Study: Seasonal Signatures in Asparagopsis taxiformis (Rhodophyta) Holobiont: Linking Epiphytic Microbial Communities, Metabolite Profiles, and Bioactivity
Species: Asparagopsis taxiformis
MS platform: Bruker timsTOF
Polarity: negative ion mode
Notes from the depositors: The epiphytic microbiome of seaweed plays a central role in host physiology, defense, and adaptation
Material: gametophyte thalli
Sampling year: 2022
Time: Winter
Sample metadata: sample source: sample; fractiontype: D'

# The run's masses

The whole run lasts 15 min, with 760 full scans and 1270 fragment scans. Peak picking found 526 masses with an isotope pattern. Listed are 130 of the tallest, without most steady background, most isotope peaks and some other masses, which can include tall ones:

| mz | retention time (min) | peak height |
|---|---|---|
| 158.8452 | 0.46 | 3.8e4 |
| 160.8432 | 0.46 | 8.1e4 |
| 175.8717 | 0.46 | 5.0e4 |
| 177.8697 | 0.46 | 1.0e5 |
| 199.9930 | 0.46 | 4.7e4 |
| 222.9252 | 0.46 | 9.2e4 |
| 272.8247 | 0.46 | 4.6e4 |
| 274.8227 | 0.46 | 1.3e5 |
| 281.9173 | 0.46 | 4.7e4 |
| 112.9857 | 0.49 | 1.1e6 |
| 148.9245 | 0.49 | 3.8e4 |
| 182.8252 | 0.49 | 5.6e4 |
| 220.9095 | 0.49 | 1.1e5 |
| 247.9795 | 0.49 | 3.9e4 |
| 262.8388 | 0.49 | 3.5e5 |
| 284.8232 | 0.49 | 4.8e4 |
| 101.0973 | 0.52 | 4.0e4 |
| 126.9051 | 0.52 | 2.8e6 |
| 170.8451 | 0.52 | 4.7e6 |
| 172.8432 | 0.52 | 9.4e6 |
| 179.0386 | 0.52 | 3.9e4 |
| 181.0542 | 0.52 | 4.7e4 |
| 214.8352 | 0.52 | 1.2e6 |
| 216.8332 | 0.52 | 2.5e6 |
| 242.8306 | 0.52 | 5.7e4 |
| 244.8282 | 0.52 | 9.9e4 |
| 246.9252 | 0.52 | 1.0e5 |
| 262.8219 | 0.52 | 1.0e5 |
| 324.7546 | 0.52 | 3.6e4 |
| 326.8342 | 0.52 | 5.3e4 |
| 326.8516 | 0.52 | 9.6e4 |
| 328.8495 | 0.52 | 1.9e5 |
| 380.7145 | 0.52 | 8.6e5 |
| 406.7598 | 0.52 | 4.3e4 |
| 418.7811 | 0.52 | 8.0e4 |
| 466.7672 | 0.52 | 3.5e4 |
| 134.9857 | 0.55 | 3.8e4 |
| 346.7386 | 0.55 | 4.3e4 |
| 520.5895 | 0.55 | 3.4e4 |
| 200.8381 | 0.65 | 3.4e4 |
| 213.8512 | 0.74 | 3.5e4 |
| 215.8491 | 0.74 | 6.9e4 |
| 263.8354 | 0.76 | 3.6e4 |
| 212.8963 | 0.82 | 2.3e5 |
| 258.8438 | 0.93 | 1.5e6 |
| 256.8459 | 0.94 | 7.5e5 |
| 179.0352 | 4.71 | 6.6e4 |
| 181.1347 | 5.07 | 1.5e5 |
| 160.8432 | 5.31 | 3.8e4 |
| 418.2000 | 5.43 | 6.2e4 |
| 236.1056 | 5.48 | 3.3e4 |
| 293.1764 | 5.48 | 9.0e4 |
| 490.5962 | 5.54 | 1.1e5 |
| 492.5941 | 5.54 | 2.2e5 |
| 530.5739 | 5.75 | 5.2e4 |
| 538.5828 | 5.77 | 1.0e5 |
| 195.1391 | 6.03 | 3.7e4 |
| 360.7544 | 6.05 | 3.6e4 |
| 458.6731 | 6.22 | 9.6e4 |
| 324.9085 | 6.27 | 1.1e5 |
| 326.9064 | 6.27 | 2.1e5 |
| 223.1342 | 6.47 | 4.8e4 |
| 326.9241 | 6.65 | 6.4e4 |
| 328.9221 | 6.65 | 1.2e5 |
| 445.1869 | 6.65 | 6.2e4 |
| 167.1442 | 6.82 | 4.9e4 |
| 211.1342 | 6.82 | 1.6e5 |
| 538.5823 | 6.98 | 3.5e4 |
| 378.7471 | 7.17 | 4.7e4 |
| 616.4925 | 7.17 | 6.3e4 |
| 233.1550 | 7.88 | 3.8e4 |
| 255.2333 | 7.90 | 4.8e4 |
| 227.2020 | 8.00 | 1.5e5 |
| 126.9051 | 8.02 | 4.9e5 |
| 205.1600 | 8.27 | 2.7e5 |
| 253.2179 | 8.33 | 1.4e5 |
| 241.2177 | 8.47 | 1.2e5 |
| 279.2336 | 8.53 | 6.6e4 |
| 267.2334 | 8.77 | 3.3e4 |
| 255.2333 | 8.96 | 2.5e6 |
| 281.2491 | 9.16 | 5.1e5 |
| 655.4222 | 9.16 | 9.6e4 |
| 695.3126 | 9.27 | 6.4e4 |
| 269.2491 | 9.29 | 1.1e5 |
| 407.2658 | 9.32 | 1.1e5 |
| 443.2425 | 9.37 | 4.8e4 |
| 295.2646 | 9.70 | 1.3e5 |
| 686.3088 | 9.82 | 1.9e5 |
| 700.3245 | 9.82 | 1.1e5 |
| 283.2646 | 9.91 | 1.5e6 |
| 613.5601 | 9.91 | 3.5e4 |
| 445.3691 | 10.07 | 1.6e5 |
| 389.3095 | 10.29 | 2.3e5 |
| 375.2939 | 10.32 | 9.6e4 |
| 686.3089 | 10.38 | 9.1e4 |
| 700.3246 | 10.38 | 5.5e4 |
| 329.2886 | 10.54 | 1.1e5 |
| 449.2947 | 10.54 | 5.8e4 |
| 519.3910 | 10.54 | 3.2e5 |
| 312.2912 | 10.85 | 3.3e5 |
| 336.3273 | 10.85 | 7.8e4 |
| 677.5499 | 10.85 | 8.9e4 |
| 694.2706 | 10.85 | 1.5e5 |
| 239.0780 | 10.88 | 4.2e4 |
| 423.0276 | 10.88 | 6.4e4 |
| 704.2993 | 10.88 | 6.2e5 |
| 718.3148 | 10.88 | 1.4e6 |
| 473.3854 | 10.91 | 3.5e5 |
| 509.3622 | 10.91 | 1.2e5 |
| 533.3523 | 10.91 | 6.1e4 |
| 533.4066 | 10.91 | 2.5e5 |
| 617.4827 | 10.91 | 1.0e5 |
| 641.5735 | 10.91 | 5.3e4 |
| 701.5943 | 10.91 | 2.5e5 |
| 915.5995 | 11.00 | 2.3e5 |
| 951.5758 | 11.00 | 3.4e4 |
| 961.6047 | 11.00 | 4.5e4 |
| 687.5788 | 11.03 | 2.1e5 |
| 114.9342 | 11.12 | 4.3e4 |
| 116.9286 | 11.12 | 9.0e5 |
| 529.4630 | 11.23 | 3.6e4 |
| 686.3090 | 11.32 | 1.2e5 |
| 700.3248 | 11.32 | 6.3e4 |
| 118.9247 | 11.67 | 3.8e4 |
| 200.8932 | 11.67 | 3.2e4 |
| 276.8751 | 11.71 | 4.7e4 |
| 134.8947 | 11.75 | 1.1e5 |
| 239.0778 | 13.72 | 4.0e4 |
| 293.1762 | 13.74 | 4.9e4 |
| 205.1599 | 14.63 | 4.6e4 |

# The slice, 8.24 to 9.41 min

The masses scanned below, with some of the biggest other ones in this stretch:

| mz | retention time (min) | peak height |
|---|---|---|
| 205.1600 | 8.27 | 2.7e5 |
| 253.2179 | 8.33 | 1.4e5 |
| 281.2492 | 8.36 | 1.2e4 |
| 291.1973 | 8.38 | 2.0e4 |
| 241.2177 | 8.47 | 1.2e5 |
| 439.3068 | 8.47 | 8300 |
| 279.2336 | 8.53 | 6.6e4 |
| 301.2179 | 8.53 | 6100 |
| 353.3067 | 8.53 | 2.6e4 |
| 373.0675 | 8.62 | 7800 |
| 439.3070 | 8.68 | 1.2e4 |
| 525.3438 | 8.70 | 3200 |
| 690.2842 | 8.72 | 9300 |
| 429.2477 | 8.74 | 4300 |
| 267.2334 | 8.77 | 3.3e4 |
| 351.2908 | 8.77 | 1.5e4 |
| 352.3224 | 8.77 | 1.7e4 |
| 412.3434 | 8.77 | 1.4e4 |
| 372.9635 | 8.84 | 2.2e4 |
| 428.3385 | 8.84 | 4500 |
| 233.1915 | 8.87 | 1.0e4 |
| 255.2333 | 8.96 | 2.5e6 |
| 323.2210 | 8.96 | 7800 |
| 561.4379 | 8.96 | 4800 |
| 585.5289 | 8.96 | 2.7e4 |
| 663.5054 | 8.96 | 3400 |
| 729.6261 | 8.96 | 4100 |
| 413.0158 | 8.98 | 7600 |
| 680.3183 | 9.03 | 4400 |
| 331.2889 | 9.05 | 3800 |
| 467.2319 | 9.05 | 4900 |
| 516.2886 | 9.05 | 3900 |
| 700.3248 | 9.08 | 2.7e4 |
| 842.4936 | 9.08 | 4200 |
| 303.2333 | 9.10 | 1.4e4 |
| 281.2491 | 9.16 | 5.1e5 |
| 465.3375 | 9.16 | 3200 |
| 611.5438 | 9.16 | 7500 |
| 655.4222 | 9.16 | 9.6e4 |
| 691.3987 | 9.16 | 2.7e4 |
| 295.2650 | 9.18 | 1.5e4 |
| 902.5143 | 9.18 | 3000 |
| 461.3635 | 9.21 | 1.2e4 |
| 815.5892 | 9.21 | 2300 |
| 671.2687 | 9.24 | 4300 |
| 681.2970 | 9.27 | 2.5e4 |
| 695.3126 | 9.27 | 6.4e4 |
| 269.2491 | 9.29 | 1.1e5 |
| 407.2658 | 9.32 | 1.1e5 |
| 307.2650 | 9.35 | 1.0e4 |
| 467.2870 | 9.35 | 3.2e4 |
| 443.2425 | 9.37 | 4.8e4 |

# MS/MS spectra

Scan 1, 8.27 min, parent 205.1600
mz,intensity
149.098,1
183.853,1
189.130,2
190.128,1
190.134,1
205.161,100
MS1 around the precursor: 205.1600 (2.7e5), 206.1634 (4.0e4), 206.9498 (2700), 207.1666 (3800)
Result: Ion formula C14H21O-; adduct and structure open. This scan alone may not settle the call.

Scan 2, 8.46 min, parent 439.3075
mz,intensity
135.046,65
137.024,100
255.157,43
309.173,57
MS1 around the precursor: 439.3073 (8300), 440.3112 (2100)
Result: Ion formula probably C25H43O6-. Estimated probability 0.90.
Annotated peaks:
- 137.024 = C7H5O3-
- 135.046 = C8H7O2-
Possible structures for C25H44O6 [M-H]- (probability):
- CC(C)CCCCCOC(=O)C1CCC(C(=O)O)CC1C(=O)OCCCCCC(C)C 0.10
- 3,4-bis(octoxycarbonyl)cyclohexane-1-carboxylic acid, CCCCCCCCOC(=O)C1CCC(C(=O)O)CC1C(=O)OCCCCCCCC 0.04
- C=C(CC(CCC(=O)OCC(CC)CCCC)C(=O)OCC(CC)CCCC)C(=O)O 0.03
- none of these 0.83

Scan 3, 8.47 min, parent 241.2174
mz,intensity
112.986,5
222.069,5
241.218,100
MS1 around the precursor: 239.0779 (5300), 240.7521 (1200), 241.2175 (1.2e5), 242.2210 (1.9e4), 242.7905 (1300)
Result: Ion formula probably C15H29O2-.

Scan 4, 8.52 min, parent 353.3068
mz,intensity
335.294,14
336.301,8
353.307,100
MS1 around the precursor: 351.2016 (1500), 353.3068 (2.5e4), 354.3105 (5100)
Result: Ion formula C22H41O3-; adduct and structure open. This scan alone may not settle the call.

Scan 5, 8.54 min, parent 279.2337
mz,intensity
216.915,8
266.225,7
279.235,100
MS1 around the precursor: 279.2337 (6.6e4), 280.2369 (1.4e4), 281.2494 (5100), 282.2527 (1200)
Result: Ion formula C18H31O2-; adduct and structure open. This scan alone may not settle the call.

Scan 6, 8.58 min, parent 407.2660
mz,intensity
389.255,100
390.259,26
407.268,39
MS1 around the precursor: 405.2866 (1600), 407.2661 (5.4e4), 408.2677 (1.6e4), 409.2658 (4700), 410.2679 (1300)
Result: Ion formula probably C20H39O8-. This scan alone may not settle the call. Estimated probability 0.79.
Annotated peaks:
- 407.268 = precursor
- 389.255 = C20H37O7- loss of H2O

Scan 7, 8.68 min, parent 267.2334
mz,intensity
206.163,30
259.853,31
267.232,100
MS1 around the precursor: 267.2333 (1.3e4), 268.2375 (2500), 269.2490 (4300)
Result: Ion formula C17H31O2-; adduct and structure open. This scan alone may not settle the call.

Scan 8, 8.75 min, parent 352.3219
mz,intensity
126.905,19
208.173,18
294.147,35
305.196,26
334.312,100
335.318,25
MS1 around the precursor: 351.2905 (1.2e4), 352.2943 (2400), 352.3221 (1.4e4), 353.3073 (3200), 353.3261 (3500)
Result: Ion formula C22H42NO2-; adduct and structure open. This scan alone may not settle the call.

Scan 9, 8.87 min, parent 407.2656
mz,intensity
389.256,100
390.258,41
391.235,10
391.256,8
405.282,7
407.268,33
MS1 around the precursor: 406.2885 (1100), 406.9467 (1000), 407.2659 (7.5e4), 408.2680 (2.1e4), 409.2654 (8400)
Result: Ion formula probably C20H39O8-. This scan alone may not settle the call. Estimated probability 0.79.
Annotated peaks:
- 407.268 = precursor
- 391.235 = C19H35O8- loss of CH4
- 389.256 = C20H37O7- loss of H2O

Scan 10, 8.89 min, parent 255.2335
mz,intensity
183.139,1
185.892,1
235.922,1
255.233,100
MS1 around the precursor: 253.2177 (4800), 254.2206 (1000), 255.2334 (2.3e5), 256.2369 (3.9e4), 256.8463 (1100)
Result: Ion formula C16H31O2-; adduct and structure open.

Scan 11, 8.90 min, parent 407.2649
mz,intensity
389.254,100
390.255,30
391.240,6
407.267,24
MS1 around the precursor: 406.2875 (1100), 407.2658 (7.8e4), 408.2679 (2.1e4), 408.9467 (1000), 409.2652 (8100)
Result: Ion formula probably C20H39O8-. This scan alone may not settle the call. Estimated probability 0.79.
Annotated peaks:
- 407.267 = precursor
- 389.254 = C20H37O7- loss of H2O

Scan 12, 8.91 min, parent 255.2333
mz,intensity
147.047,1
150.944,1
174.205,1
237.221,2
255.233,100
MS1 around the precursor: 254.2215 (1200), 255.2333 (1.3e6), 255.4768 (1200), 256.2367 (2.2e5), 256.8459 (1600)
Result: Ion formula C16H31O2-; adduct and structure open. This scan alone may not settle the call.

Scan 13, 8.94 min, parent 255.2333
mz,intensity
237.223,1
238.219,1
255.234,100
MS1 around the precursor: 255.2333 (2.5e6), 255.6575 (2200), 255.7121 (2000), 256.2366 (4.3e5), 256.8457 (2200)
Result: Ion formula C16H31O2-; adduct and structure open. This scan alone may not settle the call.

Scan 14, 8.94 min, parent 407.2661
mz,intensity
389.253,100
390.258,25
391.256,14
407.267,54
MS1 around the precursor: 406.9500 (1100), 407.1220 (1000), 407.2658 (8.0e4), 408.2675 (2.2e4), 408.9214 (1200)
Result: Ion formula probably C20H39O8-. This scan alone may not settle the call.

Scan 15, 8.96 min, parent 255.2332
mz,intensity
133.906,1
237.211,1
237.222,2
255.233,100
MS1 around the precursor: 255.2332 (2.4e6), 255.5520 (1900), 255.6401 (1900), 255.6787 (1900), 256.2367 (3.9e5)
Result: C16H31O2-; most likely C16H32O2 as [M-H]-. No structure assigned. Estimated probability 0.74. Class: Fatty Acyls.
Annotated peaks:
- 255.233 = precursor
- 237.222 = C16H29O- loss of H2O

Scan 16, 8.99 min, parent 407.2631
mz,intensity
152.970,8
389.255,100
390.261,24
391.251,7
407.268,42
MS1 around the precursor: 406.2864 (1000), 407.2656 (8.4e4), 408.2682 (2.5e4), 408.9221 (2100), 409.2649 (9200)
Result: Ion formula probably C24H39O3S-. This scan alone may not settle the call.

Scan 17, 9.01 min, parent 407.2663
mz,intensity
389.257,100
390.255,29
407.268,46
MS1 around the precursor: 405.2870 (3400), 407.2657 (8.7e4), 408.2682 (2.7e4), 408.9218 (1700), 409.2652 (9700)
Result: Ion formula C20H39O8-; adduct and structure open. This scan alone may not settle the call.

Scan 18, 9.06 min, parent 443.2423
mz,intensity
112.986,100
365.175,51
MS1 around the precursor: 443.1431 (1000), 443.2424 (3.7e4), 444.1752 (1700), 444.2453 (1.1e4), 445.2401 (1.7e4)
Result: Ion formula C26H35O6-; adduct and structure open. This scan alone may not settle the call. Some main peaks are unassigned, so the spectrum may be mixed.

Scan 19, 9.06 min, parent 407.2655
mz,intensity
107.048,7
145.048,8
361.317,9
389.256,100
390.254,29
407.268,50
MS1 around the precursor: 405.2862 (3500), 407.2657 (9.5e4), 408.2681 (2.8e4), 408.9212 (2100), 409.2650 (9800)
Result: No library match. Tentative formulas, best first: C21H35N4O4-, score 0.11.

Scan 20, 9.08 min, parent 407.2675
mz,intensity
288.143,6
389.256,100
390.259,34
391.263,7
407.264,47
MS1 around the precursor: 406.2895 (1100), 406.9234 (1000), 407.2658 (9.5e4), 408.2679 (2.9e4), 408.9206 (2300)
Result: Ion formula probably C20H39O8-. This scan alone may not settle the call. Estimated probability 0.89.
Annotated peaks:
- 407.264 = precursor
- 389.256 = C20H37O7- loss of H2O

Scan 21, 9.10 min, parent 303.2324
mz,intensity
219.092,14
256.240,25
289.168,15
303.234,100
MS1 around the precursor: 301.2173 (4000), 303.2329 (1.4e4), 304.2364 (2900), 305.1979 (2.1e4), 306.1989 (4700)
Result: Ion formula probably C20H31O2-. This scan alone may not settle the call.

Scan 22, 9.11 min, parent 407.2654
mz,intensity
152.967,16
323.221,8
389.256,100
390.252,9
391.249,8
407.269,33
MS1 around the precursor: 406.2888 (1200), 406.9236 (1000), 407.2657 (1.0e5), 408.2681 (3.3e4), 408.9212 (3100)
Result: Ion formula C20H39O8-; adduct and structure open. This scan alone may not settle the call. Estimated probability 0.91.
Annotated peaks:
- 407.269 = precursor
- 389.256 = C20H37O7- loss of H2O

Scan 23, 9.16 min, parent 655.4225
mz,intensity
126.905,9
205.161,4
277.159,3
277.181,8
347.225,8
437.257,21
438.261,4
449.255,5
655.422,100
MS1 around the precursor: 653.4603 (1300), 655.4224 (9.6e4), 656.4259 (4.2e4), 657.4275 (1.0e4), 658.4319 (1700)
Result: C39H59O8-; most likely C39H60O8 as [M-H]-. No structure assigned.

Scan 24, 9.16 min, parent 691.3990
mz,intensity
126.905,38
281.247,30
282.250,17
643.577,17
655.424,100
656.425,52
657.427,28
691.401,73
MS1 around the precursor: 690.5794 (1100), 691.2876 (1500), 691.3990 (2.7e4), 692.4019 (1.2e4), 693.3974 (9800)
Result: Comes out with scan 23, and the two masses fit one molecule, C39H60O8, as [M-H]- there and [M+Cl]- here. The ion is then C39H60ClO8-.

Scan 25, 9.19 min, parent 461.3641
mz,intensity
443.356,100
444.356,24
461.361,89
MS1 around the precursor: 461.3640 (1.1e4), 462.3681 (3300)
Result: Ion formula C29H49O4-; adduct and structure open. This scan alone may not settle the call.

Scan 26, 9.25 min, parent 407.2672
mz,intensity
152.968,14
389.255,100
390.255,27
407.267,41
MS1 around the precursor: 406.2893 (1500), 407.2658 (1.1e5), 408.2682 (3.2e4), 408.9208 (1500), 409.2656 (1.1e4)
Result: Ion formula C20H39O8-; adduct and structure open. This scan alone may not settle the call. Estimated probability 0.90.
Annotated peaks:
- 407.267 = precursor
- 389.255 = C20H37O7- loss of H2O

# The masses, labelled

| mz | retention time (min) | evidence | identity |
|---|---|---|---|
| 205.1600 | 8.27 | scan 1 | probably C14H21O- |
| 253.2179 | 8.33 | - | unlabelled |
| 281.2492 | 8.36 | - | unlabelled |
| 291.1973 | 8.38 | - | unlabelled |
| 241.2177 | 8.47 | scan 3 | tentatively C15H29O2- |
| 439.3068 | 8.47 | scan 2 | tentatively C25H43O6- |
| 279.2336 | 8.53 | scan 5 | probably C18H31O2- |
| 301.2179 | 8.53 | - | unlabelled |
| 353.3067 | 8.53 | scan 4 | probably C22H41O3- |
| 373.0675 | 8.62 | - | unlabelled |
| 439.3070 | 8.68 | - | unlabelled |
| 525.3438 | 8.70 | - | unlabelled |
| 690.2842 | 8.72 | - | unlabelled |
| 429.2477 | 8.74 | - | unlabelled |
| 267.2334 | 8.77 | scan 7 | probably C17H31O2- |
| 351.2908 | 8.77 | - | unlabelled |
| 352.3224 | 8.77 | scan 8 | probably C22H42NO2- |
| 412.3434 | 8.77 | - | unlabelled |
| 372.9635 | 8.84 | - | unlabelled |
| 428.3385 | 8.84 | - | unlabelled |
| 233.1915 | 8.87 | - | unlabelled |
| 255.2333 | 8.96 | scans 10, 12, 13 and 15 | probably C16H32O2 [M-H]- |
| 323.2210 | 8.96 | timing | probably [M-H+HCOONa]- of the molecule that gives 255.2333 (C16H32O2) |
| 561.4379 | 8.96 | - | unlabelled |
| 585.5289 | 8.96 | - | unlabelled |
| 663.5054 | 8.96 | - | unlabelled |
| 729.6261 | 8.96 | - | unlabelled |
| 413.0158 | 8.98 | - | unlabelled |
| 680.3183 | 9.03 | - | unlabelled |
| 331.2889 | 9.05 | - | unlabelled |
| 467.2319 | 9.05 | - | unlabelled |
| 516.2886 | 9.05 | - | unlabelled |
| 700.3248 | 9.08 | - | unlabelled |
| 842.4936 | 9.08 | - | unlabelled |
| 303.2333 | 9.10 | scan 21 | tentatively C20H31O2- |
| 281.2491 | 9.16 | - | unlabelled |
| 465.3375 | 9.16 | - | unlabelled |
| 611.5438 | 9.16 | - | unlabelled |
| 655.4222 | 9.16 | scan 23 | probably C39H60O8 [M-H]- |
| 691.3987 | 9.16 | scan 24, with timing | probably [M+Cl]- of the molecule that gives 655.4222 (C39H60O8) |
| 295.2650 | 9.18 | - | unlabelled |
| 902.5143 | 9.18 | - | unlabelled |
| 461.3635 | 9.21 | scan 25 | probably C29H49O4- |
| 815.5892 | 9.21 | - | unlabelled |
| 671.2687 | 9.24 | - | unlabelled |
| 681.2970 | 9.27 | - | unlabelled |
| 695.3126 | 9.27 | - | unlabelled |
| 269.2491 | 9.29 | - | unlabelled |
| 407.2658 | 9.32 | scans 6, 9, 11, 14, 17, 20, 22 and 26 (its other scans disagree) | tentatively C20H39O8- |
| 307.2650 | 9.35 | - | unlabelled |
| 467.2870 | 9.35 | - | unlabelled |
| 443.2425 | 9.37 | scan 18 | probably C26H35O6- (the spectrum may be mixed) |

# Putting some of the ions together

- At 8.96 min, 2 masses probably come from one molecule, C16H32O2: 255.2333 [M-H]- and 323.2210 [M-H+HCOONa]-.
- At 9.16 min, 2 masses probably come from one molecule, C39H60O8: 655.4222 [M-H]- and 691.3987 [M+Cl]-.